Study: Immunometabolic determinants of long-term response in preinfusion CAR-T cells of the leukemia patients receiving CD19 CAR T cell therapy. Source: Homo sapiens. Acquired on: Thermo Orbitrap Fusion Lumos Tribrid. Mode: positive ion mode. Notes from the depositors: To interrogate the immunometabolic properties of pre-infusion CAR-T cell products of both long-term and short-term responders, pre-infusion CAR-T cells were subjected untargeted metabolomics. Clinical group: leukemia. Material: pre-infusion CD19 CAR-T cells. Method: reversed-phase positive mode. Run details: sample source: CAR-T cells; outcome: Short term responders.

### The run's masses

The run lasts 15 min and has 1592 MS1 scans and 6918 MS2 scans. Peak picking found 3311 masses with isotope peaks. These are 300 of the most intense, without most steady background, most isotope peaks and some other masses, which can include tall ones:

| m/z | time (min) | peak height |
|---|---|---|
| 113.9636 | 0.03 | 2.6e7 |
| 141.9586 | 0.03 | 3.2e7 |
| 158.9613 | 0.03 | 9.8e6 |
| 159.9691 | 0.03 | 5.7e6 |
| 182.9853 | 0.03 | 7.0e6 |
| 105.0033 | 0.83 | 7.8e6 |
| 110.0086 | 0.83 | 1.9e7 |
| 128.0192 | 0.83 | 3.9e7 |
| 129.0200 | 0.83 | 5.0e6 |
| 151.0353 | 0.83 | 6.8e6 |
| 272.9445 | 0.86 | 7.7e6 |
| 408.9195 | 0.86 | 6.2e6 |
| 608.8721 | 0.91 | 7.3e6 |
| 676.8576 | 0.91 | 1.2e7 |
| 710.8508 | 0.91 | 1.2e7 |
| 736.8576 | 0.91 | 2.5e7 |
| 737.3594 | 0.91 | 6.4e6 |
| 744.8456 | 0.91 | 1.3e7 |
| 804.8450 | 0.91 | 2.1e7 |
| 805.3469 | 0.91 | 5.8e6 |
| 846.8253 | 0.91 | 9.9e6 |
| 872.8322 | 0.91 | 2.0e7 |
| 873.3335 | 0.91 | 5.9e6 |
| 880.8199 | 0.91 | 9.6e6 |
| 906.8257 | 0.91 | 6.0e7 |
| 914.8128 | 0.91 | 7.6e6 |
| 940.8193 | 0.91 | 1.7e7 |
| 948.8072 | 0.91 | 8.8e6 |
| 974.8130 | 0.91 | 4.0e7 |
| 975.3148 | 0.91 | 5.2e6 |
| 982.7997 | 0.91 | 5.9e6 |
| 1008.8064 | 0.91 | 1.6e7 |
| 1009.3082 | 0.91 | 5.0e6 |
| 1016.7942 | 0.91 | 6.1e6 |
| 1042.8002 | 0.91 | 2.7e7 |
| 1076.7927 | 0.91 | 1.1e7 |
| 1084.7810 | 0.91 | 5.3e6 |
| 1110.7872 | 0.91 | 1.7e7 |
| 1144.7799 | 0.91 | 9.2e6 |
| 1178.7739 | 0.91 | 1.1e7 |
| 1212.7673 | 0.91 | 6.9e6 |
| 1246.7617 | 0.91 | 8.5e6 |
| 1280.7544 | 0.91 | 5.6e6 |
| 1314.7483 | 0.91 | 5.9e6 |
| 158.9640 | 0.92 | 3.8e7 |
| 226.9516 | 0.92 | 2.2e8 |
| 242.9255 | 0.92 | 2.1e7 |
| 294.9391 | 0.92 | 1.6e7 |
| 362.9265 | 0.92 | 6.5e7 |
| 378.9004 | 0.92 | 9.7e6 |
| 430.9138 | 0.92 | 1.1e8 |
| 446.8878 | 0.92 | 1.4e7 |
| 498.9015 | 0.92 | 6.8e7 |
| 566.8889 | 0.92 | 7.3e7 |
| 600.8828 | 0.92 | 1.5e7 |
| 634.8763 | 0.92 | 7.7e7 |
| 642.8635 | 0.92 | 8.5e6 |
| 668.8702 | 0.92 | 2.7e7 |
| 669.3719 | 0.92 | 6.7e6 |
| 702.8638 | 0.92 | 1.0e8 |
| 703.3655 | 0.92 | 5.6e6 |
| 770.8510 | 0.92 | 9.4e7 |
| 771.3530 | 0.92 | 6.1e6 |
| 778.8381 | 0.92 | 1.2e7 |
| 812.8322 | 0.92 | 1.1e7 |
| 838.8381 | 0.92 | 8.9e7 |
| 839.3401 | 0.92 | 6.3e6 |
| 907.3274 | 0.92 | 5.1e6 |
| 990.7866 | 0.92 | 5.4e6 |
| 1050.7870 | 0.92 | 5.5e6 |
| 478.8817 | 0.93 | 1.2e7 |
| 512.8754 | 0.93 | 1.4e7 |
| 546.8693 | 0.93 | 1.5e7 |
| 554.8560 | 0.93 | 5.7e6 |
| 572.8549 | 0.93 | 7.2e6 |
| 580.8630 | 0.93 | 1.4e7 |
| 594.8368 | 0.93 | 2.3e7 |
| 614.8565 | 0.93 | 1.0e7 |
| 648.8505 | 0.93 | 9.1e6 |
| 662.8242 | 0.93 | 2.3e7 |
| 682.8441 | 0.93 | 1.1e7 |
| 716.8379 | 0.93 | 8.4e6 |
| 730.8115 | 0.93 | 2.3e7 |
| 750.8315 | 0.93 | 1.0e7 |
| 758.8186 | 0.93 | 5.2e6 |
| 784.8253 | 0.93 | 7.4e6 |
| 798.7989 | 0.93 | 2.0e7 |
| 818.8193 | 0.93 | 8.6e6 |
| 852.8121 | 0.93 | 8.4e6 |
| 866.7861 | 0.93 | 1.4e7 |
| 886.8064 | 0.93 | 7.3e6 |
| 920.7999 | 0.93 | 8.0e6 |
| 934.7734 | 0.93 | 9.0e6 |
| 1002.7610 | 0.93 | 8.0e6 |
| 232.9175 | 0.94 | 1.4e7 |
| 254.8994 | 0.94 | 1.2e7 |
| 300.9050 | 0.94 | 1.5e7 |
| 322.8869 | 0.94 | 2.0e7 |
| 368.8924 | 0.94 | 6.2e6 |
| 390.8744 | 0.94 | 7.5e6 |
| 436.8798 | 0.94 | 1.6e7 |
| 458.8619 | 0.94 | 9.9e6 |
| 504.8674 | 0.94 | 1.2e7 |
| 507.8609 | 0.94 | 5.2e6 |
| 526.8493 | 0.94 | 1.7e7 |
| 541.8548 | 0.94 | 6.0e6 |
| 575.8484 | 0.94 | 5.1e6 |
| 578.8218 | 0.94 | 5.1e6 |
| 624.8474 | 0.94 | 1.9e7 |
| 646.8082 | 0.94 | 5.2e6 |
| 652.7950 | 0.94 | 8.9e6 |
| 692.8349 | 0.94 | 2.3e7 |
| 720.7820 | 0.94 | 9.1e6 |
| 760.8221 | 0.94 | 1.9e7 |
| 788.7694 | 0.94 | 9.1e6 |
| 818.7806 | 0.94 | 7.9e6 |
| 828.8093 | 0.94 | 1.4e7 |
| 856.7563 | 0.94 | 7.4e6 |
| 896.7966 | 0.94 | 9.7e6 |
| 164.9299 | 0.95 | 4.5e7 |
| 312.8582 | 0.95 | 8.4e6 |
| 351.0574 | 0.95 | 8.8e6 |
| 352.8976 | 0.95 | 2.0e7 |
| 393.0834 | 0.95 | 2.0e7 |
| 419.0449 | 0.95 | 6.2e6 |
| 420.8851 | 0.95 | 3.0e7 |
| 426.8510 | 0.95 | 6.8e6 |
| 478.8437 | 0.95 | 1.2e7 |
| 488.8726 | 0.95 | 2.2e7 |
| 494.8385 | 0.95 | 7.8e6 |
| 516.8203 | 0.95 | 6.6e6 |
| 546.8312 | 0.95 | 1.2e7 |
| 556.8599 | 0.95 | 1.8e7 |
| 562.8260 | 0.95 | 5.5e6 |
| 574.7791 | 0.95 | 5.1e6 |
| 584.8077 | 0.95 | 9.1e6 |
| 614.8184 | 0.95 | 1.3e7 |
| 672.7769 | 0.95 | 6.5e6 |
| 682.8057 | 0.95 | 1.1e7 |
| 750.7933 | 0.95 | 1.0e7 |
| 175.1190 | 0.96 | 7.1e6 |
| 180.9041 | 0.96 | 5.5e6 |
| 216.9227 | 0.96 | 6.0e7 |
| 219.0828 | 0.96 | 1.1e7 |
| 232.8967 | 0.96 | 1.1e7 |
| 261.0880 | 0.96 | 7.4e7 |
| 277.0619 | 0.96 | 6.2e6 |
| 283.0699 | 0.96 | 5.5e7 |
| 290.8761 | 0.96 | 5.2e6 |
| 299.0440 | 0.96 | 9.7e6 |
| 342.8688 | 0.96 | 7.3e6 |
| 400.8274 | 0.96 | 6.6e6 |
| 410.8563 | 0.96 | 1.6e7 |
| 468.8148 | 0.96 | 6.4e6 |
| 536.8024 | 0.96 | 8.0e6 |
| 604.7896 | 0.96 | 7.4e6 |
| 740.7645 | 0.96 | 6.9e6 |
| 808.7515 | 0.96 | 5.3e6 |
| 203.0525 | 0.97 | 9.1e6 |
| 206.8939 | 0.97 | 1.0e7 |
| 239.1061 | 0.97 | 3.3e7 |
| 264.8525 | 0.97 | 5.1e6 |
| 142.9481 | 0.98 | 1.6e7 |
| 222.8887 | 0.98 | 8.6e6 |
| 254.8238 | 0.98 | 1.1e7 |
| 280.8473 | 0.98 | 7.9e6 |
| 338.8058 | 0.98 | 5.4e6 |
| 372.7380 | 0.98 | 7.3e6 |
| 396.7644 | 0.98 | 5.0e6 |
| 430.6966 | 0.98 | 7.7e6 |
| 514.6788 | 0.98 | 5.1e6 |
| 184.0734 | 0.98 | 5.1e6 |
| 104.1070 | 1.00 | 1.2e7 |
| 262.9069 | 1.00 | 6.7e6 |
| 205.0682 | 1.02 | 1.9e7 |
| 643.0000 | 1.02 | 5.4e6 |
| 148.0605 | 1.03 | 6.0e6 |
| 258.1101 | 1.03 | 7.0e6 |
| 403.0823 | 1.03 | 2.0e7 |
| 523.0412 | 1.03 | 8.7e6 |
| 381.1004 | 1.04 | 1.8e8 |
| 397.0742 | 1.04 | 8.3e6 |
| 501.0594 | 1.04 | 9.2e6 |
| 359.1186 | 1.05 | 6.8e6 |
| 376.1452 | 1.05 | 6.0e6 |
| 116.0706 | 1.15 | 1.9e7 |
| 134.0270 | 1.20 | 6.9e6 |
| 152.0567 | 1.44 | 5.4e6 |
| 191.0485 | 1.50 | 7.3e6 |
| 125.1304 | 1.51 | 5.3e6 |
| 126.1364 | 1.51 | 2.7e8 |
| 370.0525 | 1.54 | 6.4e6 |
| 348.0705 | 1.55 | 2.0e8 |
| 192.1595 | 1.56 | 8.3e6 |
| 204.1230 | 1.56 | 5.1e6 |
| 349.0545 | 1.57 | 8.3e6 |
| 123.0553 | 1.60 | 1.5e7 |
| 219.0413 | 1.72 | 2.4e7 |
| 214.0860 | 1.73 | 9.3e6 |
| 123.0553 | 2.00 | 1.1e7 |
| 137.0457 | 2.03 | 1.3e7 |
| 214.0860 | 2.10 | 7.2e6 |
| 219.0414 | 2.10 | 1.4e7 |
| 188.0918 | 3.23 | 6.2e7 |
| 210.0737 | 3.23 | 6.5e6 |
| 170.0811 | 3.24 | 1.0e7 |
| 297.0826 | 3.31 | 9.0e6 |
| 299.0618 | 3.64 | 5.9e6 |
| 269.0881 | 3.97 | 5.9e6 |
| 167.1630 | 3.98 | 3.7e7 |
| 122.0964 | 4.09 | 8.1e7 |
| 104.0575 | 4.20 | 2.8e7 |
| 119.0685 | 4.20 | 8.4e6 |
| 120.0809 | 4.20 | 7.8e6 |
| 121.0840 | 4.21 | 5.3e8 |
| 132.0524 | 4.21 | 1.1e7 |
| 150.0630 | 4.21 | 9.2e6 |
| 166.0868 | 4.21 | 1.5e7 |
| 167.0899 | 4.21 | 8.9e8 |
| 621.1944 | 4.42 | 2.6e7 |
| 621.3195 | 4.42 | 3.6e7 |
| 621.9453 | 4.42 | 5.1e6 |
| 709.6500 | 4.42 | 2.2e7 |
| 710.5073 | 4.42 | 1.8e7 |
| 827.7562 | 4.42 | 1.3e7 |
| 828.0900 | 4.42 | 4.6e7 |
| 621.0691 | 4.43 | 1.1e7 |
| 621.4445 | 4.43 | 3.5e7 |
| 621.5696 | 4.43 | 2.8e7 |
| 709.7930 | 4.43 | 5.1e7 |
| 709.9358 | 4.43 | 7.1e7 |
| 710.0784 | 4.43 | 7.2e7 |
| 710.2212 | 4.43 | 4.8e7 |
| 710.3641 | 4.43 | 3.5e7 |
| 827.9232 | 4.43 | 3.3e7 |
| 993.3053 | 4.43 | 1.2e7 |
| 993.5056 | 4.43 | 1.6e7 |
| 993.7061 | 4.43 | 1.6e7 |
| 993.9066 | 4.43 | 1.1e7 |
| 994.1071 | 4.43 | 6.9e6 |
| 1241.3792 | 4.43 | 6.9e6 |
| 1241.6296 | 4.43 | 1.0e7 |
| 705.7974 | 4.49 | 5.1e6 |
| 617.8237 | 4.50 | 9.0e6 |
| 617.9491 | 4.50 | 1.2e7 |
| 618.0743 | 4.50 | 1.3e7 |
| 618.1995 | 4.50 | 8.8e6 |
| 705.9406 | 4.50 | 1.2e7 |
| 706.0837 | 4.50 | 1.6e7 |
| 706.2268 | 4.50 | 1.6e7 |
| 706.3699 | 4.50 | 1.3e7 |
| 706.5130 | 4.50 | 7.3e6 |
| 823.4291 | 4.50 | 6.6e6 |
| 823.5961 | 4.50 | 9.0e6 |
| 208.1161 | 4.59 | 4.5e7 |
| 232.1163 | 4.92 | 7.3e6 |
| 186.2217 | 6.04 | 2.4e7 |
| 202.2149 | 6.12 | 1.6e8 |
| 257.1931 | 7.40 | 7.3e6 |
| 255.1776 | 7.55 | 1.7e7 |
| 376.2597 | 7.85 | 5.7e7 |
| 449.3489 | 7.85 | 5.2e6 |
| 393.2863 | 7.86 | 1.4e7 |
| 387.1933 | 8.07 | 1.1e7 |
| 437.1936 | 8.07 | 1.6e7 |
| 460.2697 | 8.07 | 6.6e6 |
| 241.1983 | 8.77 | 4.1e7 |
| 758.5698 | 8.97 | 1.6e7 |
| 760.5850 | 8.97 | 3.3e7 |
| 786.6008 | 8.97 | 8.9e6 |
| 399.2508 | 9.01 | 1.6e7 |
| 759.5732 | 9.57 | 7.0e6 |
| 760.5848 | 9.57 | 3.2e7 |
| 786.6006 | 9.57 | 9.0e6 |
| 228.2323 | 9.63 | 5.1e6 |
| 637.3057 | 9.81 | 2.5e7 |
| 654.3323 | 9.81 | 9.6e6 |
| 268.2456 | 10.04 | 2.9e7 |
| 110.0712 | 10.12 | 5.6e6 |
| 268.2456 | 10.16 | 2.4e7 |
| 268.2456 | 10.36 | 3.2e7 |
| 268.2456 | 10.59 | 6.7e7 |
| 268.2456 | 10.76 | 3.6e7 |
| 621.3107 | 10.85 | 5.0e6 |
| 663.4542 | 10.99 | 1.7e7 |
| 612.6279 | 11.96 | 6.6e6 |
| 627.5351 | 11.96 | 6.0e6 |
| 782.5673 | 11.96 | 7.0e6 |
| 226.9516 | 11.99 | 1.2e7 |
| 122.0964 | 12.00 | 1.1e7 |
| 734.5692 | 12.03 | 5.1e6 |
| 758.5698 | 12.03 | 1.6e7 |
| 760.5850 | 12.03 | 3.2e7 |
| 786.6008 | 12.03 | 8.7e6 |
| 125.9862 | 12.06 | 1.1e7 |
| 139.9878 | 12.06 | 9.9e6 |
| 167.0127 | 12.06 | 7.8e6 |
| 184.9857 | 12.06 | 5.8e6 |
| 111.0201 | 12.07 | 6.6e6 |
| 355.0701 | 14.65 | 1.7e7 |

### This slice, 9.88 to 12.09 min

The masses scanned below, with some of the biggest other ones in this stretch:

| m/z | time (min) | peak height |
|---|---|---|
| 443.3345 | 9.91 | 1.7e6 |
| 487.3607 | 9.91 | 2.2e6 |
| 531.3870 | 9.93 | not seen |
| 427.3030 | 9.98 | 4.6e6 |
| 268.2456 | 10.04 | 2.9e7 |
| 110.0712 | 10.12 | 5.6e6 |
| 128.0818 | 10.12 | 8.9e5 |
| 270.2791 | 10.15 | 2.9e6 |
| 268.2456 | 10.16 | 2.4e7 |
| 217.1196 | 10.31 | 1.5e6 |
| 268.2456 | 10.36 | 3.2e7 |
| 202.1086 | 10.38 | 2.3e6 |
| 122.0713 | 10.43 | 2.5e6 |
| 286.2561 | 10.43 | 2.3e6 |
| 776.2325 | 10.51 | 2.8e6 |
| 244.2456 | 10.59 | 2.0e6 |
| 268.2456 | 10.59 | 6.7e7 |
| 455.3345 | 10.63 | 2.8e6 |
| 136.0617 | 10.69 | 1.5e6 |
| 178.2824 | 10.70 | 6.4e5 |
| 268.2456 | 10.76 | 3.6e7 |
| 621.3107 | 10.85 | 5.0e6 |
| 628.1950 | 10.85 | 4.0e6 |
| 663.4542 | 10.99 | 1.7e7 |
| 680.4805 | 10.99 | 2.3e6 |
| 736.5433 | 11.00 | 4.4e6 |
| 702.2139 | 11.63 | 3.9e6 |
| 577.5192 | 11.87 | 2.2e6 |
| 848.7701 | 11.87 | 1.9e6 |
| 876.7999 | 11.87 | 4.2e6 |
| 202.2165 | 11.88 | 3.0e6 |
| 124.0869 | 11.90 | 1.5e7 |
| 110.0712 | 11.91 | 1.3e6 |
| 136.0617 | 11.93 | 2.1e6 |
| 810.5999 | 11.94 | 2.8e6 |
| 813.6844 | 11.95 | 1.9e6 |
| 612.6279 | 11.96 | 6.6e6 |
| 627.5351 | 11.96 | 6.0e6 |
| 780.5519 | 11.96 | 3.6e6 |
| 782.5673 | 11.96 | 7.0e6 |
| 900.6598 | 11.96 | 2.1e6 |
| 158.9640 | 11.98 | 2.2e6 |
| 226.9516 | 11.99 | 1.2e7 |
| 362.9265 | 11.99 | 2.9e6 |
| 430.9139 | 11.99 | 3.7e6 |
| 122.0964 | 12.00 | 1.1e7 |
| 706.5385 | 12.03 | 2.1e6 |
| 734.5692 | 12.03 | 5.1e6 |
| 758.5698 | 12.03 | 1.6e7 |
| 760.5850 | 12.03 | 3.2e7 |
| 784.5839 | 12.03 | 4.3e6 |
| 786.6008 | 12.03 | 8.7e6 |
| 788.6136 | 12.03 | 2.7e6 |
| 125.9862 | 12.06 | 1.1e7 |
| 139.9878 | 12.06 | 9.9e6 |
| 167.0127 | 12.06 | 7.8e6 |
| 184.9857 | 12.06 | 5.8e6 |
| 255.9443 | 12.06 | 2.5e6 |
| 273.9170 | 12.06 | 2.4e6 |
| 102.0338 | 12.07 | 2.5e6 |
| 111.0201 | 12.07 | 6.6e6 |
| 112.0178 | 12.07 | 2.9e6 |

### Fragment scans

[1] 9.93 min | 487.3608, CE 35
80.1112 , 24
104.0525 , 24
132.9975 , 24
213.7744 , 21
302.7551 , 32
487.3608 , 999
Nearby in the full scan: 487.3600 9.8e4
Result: Ion formula C25H52NaO7+; adduct and structure open. This ion alone may not settle the call.

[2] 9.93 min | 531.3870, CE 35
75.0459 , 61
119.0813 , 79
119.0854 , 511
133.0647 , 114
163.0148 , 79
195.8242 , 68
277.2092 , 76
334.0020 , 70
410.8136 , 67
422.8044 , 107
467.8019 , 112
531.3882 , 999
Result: Ion formula C27H56NaO8+; adduct and structure open. This ion alone may not settle the call.

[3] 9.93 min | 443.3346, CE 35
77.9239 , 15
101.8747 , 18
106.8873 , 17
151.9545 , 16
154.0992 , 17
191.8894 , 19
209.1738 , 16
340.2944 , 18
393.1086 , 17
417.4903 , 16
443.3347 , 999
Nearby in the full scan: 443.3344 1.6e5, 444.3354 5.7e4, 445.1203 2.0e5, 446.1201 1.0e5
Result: Ion formula C23H48NaO6+; adduct and structure open. This ion alone may not settle the call.

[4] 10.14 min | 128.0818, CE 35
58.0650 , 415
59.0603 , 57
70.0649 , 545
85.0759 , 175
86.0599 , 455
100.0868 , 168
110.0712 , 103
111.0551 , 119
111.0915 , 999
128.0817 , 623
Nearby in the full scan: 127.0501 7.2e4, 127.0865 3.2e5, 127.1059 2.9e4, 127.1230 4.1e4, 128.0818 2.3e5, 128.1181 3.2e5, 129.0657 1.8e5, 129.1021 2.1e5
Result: Ion formula probably C5H10N3O+. The spectrum may be mixed.
Assigned peaks:
58.0650 = C3H8N+ (loss of C2H2N2O)
59.0603 = C2H7N2+ (loss of C3H3NO)
70.0649 = C4H8N+ (loss of CH2N2O)
85.0759 = C4H9N2+ (loss of HNCO)
86.0599 = C4H8NO+ (loss of CH2N2)
100.0868 = C4H10N3+ (loss of CO)
110.0712 = C5H8N3+ (loss of H2O)
111.0551 = C5H7N2O+ (loss of NH3)
128.0817 = precursor

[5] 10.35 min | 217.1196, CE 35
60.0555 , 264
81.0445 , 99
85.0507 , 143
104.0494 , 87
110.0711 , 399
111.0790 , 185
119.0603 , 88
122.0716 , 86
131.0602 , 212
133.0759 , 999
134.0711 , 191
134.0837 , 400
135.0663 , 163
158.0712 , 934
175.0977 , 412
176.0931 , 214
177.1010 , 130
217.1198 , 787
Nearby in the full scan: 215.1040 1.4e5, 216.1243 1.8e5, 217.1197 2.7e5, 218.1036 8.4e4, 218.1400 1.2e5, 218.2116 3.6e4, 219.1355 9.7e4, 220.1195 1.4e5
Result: Ion C10H13N6+, likely [M+H]+ of C10H12N6; structure open.
Assigned peaks:
81.0445 = C4H5N2+
104.0494 = C7H6N+
110.0711 = C5H8N3+
119.0603 = C7H7N2+ (loss of C3H6N4)
122.0716 = C6H8N3+ (loss of C4H5N3)
131.0602 = C8H7N2+ (loss of C2H6N4)
133.0759 = C8H9N2+ (loss of C2H4N4)
134.0711 = C7H8N3+ (loss of C3H5N3)
134.0837 = C8H10N2+•
135.0663 = C6H7N4+ (loss of C4H6N2)
158.0712 = C9H8N3+ (loss of CH5N3)
175.0977 = C9H11N4+ (loss of CH2N2)
176.0931 = C8H10N5+ (loss of C2H3N)
217.1198 = precursor

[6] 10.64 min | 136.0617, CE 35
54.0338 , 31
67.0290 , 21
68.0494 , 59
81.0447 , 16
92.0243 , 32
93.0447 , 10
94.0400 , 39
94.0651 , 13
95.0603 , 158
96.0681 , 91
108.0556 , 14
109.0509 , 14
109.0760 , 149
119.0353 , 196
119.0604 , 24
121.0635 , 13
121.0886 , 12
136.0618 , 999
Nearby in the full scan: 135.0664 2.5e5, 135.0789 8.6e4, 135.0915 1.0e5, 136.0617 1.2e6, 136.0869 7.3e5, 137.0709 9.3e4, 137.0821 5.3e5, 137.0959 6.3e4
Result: Ion formula C5H6N5+; adduct and structure open.

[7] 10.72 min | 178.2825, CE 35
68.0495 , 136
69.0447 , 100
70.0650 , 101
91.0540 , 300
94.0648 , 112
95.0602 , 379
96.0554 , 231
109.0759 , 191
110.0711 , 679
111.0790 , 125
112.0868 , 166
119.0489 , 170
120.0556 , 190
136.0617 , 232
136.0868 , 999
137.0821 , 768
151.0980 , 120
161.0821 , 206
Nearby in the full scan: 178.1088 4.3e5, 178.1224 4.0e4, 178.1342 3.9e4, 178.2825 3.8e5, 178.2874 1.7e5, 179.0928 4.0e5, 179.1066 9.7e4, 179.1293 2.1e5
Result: Unknown. The spectrum may be mixed.

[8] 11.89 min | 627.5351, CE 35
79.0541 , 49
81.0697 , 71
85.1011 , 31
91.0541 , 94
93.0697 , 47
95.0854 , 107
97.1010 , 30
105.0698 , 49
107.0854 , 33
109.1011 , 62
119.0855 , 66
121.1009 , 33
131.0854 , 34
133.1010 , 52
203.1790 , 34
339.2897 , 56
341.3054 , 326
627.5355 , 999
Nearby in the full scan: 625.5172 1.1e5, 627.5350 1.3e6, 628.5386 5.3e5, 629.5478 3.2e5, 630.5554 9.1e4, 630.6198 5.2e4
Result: Ion formula C41H71O4+; adduct and structure open. Class: Glycerolipids.
Assigned peaks:
79.0541 = C6H7+
81.0697 = C6H9+
85.1011 = C6H13+
91.0541 = C7H7+
93.0697 = C7H9+
95.0854 = C7H11+
97.1010 = C7H13+
105.0698 = C8H9+
107.0854 = C8H11+
109.1011 = C8H13+
119.0855 = C9H11+
121.1009 = C9H13+
131.0854 = C10H11+
133.1010 = C10H13+
203.1790 = C15H23+
339.2897 = C21H39O3+
341.3054 = C21H41O3+
627.5355 = precursor

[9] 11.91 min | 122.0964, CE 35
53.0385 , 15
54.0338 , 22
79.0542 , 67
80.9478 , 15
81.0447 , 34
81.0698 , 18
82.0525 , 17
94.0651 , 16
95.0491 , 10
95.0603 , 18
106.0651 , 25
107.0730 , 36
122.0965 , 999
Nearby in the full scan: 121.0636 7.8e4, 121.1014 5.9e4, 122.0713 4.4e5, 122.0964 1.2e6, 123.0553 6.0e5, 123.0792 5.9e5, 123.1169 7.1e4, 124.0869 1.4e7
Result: Ion C8H12N+, likely [M+H]+ of C8H11N; structure open. Class: Pyridines and derivatives.
Chance of each structure for C8H11N [M+H]+:
2,4,6-Trimethylpyridine, Cc1cc(C)nc(C)c1 (0.46)
2,3,6-trimethylpyridine, Cc1ccc(C)c(C)n1 (0.06)
other (0.48)
Assigned peaks:
53.0385 = C4H5+ (loss of C4H7N)
54.0338 = C3H4N+ (loss of C5H8)
79.0542 = C6H7+ (loss of C2H5N)
81.0698 = C6H9+ (loss of C2H3N)
94.0651 = C6H8N+ (loss of C2H4)
106.0651 = C7H8N+ (loss of CH4)
107.0730 = C7H9N+•
122.0965 = precursor

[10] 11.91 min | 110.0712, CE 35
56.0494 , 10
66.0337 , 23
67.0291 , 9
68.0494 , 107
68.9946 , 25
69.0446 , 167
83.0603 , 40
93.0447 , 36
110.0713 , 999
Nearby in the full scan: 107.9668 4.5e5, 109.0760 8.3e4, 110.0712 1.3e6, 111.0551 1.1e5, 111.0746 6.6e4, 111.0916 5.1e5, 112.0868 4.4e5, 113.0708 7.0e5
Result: Ion formula C5H8N3+; adduct and structure open.
Assigned peaks:
56.0494 = C3H6N+ (loss of C2H2N2)
66.0337 = C4H4N+ (loss of CH4N2)
67.0291 = C3H3N2+ (loss of C2H5N)
68.0494 = C4H6N+ (loss of CH2N2)
69.0446 = C3H5N2+ (loss of C2H3N)
83.0603 = C4H7N2+ (loss of HCN)
93.0447 = C5H5N2+ (loss of NH3)
110.0713 = precursor

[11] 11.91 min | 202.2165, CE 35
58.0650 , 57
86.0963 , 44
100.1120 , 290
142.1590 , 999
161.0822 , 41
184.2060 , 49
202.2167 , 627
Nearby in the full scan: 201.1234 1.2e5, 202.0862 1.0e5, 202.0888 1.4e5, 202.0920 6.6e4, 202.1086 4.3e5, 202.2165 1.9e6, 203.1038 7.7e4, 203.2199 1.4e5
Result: Ion C12H28NO+, likely [M+H]+ of C12H27NO; structure open. Class: Organonitrogen compounds.
Chance of each structure for C12H27NO [M+H]+:
4-(dibutylamino)butan-2-ol, CCCCN(CCCC)CCC(C)O (in silico) (0.17)
other (0.83)
Assigned peaks:
58.0650 = C3H8N+
86.0963 = C5H12N+
100.1120 = C6H14N+
142.1590 = C9H20N+ (loss of C3H8O)
184.2060 = C12H26N+ (loss of H2O)
202.2167 = precursor

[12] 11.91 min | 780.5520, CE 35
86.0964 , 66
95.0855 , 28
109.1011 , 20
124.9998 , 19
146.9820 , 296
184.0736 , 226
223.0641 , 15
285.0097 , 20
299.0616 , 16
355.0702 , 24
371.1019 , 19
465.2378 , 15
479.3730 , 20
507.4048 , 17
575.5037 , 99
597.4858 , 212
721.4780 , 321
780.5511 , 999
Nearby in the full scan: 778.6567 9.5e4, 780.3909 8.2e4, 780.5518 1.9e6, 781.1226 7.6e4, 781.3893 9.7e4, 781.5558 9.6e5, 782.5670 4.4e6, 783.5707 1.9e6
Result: Ion C42H80NNaO8P+, likely [M+Na]+ of C42H80NO8P; structure open.
Assigned peaks:
86.0964 = C5H12N+
95.0855 = C7H11+
109.1011 = C8H13+
146.9820 = C2H5NaO4P+
465.2378 = C23H39NaO6P+
479.3730 = C29H51O5+
507.4048 = C31H55O5+
575.5037 = C37H67O4+
721.4780 = C39H71NaO8P+ (loss of C3H9N)
780.5511 = precursor

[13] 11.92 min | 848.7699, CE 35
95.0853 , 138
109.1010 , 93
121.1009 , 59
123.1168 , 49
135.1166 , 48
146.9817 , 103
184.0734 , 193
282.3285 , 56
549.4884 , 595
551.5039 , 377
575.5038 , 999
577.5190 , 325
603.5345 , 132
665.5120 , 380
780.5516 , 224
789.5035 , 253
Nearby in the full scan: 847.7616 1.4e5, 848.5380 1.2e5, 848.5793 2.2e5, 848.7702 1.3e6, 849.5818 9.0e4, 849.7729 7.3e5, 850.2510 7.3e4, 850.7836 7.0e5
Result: [M+NH4]+ of TG 50:2, C53H98O6 (rule-based lipid annotation). Only the total of carbons and double bonds is known.
Assigned peaks:
95.0853 = C7H11+
109.1010 = C8H13+
121.1009 = C9H13+
123.1168 = C9H15+
135.1166 = C10H15+
549.4884 = C35H65O4+
551.5039 = C35H67O4+
575.5038 = C37H67O4+
577.5190 = C37H69O4+
603.5345 = C39H71O4+

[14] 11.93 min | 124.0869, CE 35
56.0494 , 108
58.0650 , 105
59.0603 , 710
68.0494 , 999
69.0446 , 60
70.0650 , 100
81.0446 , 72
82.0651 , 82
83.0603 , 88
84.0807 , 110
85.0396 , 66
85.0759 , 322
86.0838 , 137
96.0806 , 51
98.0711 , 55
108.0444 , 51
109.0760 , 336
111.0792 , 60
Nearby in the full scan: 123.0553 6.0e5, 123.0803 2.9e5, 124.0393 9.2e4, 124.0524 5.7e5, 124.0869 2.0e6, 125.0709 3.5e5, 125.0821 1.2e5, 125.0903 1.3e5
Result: Ion formula C6H10N3+; adduct and structure open.
Assigned peaks:
56.0494 = C3H6N+ (loss of C3H4N2)
58.0650 = C3H8N+ (loss of C3H2N2)
59.0603 = C2H7N2+ (loss of C4H3N)
68.0494 = C4H6N+ (loss of C2H4N2)
69.0446 = C3H5N2+ (loss of C3H5N)
70.0650 = C4H8N+ (loss of C2H2N2)
81.0446 = C4H5N2+ (loss of C2H5N)
82.0651 = C5H8N+ (loss of CH2N2)
83.0603 = C4H7N2+ (loss of C2H3N)
84.0807 = C5H10N+ (loss of CN2)
85.0759 = C4H9N2+ (loss of C2HN)
98.0711 = C4H8N3+ (loss of C2H2)

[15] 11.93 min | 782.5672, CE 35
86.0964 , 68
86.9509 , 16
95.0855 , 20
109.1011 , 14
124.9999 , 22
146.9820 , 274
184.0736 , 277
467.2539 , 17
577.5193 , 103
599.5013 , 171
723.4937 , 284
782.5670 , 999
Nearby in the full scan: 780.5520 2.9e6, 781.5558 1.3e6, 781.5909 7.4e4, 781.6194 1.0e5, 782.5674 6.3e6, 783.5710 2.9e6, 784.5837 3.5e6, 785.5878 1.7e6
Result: Ion formula C42H82NNaO8P+; adduct and structure open.
Assigned peaks:
86.0964 = C5H12N+
95.0855 = C7H11+
109.1011 = C8H13+
146.9820 = C2H5NaO4P+
467.2539 = C23H41NaO6P+
577.5193 = C37H69O4+
723.4937 = C39H73NaO8P+ (loss of C3H9N)
782.5670 = precursor

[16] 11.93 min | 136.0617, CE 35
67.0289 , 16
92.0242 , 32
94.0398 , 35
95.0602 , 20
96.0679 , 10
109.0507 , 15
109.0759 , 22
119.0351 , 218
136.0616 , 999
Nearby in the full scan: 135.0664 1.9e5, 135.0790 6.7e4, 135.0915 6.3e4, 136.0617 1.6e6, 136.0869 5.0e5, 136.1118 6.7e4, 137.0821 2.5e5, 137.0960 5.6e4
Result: C5H5N5, seen as [M+H]+. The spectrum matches Adenine, c12nc[nH]c1ncnc2N (MSI level 2).
Assigned peaks:
67.0289 = C3H3N2+ (loss of C2H3N3)
92.0242 = C4H2N3+ (loss of CH4N2)
94.0398 = C4H4N3+ (loss of CH2N2)
109.0507 = C4H5N4+ (loss of HCN)
119.0351 = C5H3N4+ (loss of NH3)
136.0616 = precursor

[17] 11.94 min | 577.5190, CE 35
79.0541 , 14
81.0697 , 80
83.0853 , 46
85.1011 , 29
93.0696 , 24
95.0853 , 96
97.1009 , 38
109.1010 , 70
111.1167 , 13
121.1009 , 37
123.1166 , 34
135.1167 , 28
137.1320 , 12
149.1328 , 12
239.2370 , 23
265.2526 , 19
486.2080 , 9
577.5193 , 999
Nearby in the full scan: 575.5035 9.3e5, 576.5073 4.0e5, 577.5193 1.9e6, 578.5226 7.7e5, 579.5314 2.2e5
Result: Comes out with scan 13, which has this ion among its fragments, so it may be a piece broken off in the ion source. Without that clue: Ion formula C37H69O4+; adduct and structure open.
Assigned peaks:
79.0541 = C6H7+
81.0697 = C6H9+
83.0853 = C6H11+
85.1011 = C6H13+
93.0696 = C7H9+
95.0853 = C7H11+
97.1009 = C7H13+
109.1010 = C8H13+
111.1167 = C8H15+
121.1009 = C9H13+
123.1166 = C9H15+
135.1167 = C10H15+
137.1320 = C10H17+
149.1328 = C11H17+
239.2370 = C16H31O+
265.2526 = C18H33O+
577.5193 = precursor

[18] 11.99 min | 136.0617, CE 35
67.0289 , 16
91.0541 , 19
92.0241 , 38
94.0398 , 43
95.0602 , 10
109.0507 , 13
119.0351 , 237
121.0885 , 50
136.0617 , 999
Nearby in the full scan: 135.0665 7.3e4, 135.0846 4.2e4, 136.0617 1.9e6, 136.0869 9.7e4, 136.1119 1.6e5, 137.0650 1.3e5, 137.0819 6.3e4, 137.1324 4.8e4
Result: Level 2: Adenine | C5H5N5 | [M+H]+ | Nc1ncnc2[nH]cnc12.
Assigned peaks:
67.0289 = C3H3N2+ (loss of C2H3N3)
92.0241 = C4H2N3+ (loss of CH4N2)
94.0398 = C4H4N3+ (loss of CH2N2)
109.0507 = C4H5N4+ (loss of HCN)
119.0351 = C5H3N4+ (loss of NH3)
136.0617 = precursor

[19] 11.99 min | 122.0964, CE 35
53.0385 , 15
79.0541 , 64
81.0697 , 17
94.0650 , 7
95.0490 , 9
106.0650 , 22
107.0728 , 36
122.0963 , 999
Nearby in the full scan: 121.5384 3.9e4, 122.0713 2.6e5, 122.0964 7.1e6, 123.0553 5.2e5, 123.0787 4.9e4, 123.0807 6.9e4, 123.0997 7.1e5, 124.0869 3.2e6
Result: Ion C8H12N+, likely [M+H]+ of C8H11N; structure open. Class: Pyridines and derivatives.
Chance of each structure for C8H11N [M+H]+:
2,4,6-Trimethylpyridine, Cc1cc(C)nc(C)c1 (0.41)
2,3,6-trimethylpyridine, Cc1ccc(C)c(C)n1 (0.06)
other (0.53)
Assigned peaks:
53.0385 = C4H5+ (loss of C4H7N)
79.0541 = C6H7+ (loss of C2H5N)
81.0697 = C6H9+ (loss of C2H3N)
94.0650 = C6H8N+ (loss of C2H4)
106.0650 = C7H8N+ (loss of CH4)
107.0728 = C7H9N+•
122.0963 = precursor

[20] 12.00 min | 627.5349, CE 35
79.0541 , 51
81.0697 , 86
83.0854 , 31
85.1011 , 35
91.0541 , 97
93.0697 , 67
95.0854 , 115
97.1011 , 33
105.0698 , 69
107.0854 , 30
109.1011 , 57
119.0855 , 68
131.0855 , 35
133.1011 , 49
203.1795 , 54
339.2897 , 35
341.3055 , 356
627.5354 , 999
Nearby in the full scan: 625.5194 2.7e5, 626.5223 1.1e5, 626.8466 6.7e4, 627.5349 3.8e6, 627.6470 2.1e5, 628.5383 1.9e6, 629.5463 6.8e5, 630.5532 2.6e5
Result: Ion formula C41H71O4+; adduct and structure open. Class: Glycerolipids.
Assigned peaks:
79.0541 = C6H7+
81.0697 = C6H9+
83.0854 = C6H11+
85.1011 = C6H13+
91.0541 = C7H7+
93.0697 = C7H9+
95.0854 = C7H11+
97.1011 = C7H13+
105.0698 = C8H9+
107.0854 = C8H11+
109.1011 = C8H13+
119.0855 = C9H11+
131.0855 = C10H11+
133.1011 = C10H13+
203.1795 = C15H23+
339.2897 = C21H39O3+
341.3055 = C21H41O3+
627.5354 = precursor

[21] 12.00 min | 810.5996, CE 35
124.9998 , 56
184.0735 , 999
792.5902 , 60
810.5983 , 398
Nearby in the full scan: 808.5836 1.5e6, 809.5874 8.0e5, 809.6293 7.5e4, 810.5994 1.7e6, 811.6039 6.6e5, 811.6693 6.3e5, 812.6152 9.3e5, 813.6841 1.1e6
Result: Ion C46H85NO8P+, likely [M+H]+ of C46H84NO8P; structure open. Class: Glycerophospholipids.
Assigned peaks:
124.9998 = C2H6O4P+
184.0735 = C5H15NO4P+
792.5902 = C46H83NO7P+ (loss of H2O)
810.5983 = precursor

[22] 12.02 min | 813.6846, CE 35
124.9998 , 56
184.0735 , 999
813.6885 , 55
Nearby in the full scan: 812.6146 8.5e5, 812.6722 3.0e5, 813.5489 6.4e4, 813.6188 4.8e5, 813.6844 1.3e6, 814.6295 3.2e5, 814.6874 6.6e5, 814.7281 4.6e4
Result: Ion C47H94N2O6P+, likely [M+H]+ of C47H93N2O6P; structure open.
Assigned peaks:
124.9998 = C2H6O4P+
184.0735 = C5H15NO4P+
813.6885 = precursor

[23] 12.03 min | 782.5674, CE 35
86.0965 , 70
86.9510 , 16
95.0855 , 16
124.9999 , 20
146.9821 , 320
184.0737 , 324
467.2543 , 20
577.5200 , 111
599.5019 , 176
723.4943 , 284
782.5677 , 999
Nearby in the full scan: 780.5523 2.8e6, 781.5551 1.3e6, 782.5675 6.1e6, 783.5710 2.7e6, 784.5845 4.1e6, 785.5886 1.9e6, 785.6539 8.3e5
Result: Ion formula C42H82NNaO8P+; adduct and structure open. Class: Glycerophospholipids.
Assigned peaks:
86.0965 = C5H12N+
95.0855 = C7H11+
146.9821 = C2H5NaO4P+
467.2543 = C23H41NaO6P+
577.5200 = C37H69O4+
723.4943 = C39H73NaO8P+ (loss of C3H9N)
782.5677 = precursor

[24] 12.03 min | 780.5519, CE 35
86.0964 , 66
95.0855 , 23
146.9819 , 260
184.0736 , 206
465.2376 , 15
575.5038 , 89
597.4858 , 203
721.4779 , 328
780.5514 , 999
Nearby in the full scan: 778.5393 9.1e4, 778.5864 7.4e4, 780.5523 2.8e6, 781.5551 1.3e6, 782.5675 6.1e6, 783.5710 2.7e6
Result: Ion C42H80NNaO8P+, likely [M+Na]+ of C42H80NO8P; structure open. Class: Glycerophospholipids.
Assigned peaks:
86.0964 = C5H12N+
95.0855 = C7H11+
146.9819 = C2H5NaO4P+
465.2376 = C23H39NaO6P+
575.5038 = C37H67O4+
721.4779 = C39H71NaO8P+ (loss of C3H9N)
780.5514 = precursor

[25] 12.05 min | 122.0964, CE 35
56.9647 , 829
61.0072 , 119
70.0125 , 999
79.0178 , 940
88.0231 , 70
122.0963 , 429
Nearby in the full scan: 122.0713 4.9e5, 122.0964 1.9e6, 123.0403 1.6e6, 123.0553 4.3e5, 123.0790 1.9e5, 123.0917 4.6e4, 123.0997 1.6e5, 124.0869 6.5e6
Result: Ion formula C8H12N+; adduct and structure open. This scan alone may not settle the call. Much of the strong signal is not assigned to this ion.

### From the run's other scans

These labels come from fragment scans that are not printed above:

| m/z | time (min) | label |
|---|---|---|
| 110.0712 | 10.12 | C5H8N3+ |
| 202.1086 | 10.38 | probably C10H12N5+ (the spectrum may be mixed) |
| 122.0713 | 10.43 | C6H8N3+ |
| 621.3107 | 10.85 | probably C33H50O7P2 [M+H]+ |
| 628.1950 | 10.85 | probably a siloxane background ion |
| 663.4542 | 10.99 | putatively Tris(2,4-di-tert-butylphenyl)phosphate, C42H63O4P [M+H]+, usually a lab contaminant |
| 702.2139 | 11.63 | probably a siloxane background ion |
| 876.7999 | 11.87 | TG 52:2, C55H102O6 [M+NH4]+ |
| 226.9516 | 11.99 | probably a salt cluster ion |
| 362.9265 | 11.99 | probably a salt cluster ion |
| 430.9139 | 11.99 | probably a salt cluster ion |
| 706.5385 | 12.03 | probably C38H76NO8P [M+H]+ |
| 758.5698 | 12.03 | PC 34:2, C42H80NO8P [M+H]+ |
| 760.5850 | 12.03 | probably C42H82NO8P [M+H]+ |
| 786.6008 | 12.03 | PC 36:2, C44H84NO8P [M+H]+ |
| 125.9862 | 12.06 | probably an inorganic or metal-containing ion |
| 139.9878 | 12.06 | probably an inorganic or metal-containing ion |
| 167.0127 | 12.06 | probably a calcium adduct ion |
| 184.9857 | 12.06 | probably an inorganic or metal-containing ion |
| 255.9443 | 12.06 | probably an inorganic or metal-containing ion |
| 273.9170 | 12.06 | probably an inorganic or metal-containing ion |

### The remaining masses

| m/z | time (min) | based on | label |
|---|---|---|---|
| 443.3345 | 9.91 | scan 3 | probably C23H48NaO6+ |
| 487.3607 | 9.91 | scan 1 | probably C25H52NaO7+ |
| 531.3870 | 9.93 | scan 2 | probably C27H56NaO8+ (not in the survey scan, so doubtful) |
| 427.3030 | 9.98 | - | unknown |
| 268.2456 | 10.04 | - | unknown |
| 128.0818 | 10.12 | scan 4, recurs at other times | tentatively C5H10N3O+ (the spectrum may be mixed) (perhaps background, or a peak's tail) |
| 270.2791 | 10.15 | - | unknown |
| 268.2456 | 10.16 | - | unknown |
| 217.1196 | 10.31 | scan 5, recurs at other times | probably C10H12N6 [M+H]+ (perhaps background, or a peak's tail) |
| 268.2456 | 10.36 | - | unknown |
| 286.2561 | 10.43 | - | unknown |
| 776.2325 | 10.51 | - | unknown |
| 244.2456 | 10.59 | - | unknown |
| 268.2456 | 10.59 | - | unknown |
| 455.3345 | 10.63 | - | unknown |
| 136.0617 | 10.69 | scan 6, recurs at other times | probably C5H6N5+ (perhaps background, or a peak's tail) |
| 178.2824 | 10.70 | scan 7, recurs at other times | unknown (perhaps background, or a peak's tail) |
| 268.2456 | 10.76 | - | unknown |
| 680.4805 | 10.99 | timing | probably [M+NH4]+ of the molecule that gives 663.4542 (putatively Tris(2,4-di-tert-butylphenyl)phosphate), usually a lab contaminant |
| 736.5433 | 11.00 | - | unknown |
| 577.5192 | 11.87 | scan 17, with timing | C37H69O4+, probably an in-source fragment of the molecule that gives 848.7701 (TG 50:2) |
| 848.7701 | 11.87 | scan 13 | TG 50:2, C53H98O6 [M+NH4]+ |
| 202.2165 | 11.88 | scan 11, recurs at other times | probably C12H27NO [M+H]+ (perhaps background, or a peak's tail) |
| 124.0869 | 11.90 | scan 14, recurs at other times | C6H10N3+ (perhaps background, or a peak's tail) |
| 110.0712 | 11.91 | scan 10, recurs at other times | C5H8N3+ (perhaps background, or a peak's tail) |
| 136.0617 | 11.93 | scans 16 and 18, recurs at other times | putatively Adenine, C5H5N5 [M+H]+ (perhaps background, or a peak's tail) |
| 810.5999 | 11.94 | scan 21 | probably C46H84NO8P [M+H]+ |
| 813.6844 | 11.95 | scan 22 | probably C47H93N2O6P [M+H]+ |
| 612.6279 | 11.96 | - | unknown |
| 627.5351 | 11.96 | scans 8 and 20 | C41H71O4+ |
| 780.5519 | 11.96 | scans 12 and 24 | probably C42H80NO8P [M+Na]+ |
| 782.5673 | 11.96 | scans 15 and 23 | C42H82NNaO8P+ |
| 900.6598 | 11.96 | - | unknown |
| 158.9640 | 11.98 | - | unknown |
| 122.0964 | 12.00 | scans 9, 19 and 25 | probably C8H11N [M+H]+ |
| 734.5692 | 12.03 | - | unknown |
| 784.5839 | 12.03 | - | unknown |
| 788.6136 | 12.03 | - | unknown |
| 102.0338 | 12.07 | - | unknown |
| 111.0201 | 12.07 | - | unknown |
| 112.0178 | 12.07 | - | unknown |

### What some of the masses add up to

- At 10.99 min, 2 masses probably come from one molecule, putatively Tris(2,4-di-tert-butylphenyl)phosphate (C42H63O4P), usually a lab contaminant: 663.4542 [M+H]+ and 680.4805 [M+NH4]+.
- At 11.87 min, 2 masses probably come from one molecule, TG 50:2 (C53H98O6): 848.7701 [M+NH4]+ and 577.5192 fragment.